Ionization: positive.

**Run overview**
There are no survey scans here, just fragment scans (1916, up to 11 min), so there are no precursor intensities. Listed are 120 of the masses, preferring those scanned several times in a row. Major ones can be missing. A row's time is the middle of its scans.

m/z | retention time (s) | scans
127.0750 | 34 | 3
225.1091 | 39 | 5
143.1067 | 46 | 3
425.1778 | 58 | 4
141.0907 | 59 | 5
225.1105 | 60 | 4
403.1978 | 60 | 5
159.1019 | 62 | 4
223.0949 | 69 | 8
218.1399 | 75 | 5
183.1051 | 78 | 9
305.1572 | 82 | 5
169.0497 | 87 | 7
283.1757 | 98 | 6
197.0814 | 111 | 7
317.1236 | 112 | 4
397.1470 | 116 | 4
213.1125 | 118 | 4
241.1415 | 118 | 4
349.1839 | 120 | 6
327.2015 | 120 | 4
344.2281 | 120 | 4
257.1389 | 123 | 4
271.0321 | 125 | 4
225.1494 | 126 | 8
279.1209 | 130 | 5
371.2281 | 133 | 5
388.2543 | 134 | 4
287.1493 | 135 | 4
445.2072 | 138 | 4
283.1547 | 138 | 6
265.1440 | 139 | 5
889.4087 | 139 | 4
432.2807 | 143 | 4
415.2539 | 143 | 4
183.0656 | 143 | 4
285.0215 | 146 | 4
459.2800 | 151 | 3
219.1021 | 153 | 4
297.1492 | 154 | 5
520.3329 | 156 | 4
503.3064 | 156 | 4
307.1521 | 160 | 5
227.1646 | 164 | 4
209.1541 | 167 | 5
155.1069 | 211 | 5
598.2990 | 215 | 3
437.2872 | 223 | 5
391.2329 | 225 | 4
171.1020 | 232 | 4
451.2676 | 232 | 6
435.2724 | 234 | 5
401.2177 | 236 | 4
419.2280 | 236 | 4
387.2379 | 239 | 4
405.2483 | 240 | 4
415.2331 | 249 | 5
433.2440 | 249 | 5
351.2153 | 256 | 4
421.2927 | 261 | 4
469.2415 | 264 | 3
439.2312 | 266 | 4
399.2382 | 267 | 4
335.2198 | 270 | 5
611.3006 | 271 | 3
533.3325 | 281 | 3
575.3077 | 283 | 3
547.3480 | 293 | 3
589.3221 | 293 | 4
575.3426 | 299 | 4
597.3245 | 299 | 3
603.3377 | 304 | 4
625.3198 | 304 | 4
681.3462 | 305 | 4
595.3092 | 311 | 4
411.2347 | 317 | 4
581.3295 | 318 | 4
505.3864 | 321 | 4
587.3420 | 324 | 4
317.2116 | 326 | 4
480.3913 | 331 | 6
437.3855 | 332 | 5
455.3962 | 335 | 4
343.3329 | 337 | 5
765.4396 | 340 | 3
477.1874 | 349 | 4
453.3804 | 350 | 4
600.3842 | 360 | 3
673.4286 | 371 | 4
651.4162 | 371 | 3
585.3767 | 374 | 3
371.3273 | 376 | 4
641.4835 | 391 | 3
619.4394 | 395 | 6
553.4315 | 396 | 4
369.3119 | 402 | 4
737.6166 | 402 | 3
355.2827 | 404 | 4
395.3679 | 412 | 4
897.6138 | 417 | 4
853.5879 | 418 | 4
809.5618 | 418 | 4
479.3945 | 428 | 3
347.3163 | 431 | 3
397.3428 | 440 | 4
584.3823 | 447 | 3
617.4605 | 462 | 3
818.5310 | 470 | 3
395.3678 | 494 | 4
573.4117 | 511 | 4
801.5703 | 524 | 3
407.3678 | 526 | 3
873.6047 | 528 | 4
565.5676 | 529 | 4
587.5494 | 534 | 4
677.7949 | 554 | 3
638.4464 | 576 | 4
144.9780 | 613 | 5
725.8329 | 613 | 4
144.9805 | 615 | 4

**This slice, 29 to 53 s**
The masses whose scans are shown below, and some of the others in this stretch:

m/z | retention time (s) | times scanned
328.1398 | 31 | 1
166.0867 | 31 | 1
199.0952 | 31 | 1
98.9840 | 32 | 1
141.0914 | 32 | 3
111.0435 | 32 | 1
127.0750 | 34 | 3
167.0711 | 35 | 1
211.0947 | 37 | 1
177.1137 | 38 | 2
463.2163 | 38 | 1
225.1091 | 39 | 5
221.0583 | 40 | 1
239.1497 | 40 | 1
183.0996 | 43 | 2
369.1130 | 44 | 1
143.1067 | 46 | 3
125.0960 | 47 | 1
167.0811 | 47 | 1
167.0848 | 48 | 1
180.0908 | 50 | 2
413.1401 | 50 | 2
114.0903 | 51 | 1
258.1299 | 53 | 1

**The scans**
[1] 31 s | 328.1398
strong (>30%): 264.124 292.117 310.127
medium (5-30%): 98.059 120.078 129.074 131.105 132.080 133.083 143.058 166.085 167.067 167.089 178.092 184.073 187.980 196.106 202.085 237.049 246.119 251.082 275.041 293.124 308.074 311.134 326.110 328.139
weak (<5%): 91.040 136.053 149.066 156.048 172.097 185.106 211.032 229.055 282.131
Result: Likely formula C15H21NO7 ([M+H]+, ion C15H22NO7+).
Assigned peaks: 328.139 C15H22NO7+ precursor | 310.127 C15H20NO6+ (H2O lost) | 292.117 C15H18NO5+ (2 H2O lost) | 264.124 C14H18NO4+ (CH2O2 + H2O lost) | 202.085 C12H12NO2+ | 172.097 C8H14NO3+ (C7H8O4 lost) | 166.085 C9H12NO2+ (C6H10O5 lost) | 132.080 C9H10N+ (C6H12O7 lost) | 131.105 C7H15O2+ (C8H7NO5 lost) | 98.059 C5H8NO+

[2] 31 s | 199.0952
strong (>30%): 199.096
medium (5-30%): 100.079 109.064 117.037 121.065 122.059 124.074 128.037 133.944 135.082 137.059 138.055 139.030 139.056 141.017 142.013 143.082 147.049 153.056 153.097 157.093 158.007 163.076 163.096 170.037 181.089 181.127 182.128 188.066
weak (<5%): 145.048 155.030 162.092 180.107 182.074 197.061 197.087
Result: Low-mass fragments fit 138.055 C7H8NO2+, 121.065 C8H9O+, 109.064 C7H9O+.

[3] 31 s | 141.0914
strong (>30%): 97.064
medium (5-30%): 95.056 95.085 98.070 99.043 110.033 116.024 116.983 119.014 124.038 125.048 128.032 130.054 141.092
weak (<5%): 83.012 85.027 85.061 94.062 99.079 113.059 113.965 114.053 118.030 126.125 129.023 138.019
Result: Composition C8H13O2+; not identified further. This scan alone may not settle the call.
Assigned peaks: 141.092 C8H13O2+ precursor | 113.059 C6H9O2+ (C2H4 lost) | 99.043 C5H7O2+ (C3H6 lost) | 97.064 C6H9O+ (C2H4O lost) | 95.085 C7H11+ (CH2O2 lost)

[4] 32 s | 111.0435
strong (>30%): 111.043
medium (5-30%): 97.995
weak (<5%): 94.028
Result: Best ion formula, uncertain: C6H7O2+. This scan alone may not settle the call.

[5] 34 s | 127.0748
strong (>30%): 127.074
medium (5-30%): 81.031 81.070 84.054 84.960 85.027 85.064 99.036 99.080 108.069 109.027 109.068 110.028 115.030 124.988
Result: Composition C7H11O2+; not identified further. This scan alone may not settle the call.

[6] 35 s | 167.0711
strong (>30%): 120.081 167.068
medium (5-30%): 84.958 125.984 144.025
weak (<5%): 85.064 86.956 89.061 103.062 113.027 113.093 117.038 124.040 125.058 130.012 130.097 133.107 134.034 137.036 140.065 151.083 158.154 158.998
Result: Low-mass fragments fit 124.040 C6H6NO2+.

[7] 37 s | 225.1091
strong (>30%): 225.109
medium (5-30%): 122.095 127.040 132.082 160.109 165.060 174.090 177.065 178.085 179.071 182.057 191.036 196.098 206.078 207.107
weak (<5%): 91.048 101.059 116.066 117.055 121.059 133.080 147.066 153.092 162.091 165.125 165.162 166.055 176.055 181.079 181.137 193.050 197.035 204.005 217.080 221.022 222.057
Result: Low-mass fragments fit 147.066 C7H7N4+, 117.055 C5H9O3+.

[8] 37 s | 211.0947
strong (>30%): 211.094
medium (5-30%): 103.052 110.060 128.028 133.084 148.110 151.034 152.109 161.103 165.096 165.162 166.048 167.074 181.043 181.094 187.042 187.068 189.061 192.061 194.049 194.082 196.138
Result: Best ion formula, uncertain: C9H16NaO4+. This scan alone may not settle the call.

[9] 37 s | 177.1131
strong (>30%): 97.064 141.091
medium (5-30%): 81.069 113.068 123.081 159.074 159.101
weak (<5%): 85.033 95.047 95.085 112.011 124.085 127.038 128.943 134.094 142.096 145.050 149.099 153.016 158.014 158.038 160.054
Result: Losses from the precursor: 2 H2O to 141.091, 3 H2O to 123.081. Low-mass fragments fit 159.101 C8H15O3+.

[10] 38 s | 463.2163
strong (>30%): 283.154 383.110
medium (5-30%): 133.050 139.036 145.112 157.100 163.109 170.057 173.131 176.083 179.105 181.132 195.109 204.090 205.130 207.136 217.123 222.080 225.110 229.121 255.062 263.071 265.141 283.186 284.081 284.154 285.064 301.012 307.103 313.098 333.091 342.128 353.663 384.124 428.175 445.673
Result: Best ion formula, uncertain: C21H35O11+. This scan alone may not settle the call.

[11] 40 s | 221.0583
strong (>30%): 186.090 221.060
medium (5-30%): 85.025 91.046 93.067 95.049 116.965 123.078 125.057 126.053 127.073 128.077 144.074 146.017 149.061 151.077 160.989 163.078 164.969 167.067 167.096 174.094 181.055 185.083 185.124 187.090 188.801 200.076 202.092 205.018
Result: Best ion formula, uncertain: C10H10ClN4+. This scan alone may not settle the call.

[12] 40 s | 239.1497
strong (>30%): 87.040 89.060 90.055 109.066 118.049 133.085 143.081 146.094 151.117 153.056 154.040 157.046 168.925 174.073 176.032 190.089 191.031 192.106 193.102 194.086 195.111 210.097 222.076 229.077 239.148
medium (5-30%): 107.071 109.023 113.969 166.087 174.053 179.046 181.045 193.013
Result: Composition C10H23O6+; not identified further. This scan alone may not settle the call.

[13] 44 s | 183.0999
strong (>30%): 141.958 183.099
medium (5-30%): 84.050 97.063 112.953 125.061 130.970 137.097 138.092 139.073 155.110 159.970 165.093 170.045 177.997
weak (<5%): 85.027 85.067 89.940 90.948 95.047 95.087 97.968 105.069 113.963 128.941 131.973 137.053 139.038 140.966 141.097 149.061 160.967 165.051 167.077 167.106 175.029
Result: Reads as inorganic or metal-containing ion. This scan alone may not settle the call.

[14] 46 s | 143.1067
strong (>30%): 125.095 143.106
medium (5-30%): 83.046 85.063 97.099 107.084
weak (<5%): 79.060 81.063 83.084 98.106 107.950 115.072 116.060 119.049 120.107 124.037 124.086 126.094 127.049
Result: Likely formula C8H14O2 ([M+H]+, ion C8H15O2+). This scan alone may not settle the call.
Structure candidates for C8H14O2 [M+H]+, most likely first: CCCC1CCCC(=O)O1 (0.07) | gamma-Octanolactone, CCCCC1CCC(=O)O1 (0.03) | 4-hydroxy-6-methylhept-3-en-2-one, CC(=O)C=C(O)CC(C)C (0.03) | not listed (0.87)
Assigned peaks: 143.106 C8H15O2+ precursor | 125.095 C8H13O+ (H2O lost) | 107.084 C8H11+ (2 H2O lost)

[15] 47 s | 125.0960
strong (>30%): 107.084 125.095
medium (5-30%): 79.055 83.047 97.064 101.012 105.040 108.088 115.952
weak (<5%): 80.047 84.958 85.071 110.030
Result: Composition C8H13O+; not identified further. This scan alone may not settle the call.

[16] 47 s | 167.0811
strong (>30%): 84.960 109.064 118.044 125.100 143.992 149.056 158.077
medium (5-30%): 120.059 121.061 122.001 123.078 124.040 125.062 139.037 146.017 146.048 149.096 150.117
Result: Low-mass fragments fit 124.040 C6H6NO2+.

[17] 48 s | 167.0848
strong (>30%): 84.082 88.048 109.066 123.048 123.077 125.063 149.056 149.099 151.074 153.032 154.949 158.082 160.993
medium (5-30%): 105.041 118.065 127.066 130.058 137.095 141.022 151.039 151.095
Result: No confident match or formula.

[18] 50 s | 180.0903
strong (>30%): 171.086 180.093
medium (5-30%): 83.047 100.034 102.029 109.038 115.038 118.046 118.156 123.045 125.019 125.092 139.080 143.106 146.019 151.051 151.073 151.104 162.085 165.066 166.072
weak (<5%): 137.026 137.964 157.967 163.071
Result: Unassigned.

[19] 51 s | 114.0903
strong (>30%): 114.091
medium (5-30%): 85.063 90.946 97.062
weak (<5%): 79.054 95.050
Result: Reads as inorganic or metal-containing ion. This scan alone may not settle the call.

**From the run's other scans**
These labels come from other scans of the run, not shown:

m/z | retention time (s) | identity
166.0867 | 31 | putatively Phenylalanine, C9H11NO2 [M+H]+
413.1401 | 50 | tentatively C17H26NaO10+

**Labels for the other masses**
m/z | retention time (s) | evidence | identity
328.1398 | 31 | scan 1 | probably C15H21NO7 [M+H]+
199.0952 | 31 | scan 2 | no label
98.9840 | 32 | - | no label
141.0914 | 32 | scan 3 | probably C8H13O2+
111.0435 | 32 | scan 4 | tentatively C6H7O2+
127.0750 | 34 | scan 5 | probably C7H11O2+
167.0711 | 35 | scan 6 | no label
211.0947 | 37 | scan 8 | tentatively C9H16NaO4+
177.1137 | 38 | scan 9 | no label
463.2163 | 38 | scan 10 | tentatively C21H35O11+
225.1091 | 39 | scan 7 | no label
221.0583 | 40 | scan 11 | tentatively C10H10ClN4+
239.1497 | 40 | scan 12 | probably C10H23O6+
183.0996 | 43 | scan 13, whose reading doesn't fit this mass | no label
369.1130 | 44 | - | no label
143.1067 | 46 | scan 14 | probably C8H14O2 [M+H]+
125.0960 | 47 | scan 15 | probably C8H13O+
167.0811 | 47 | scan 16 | no label
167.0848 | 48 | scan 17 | no label
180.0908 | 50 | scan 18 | no label
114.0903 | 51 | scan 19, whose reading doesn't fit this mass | no label
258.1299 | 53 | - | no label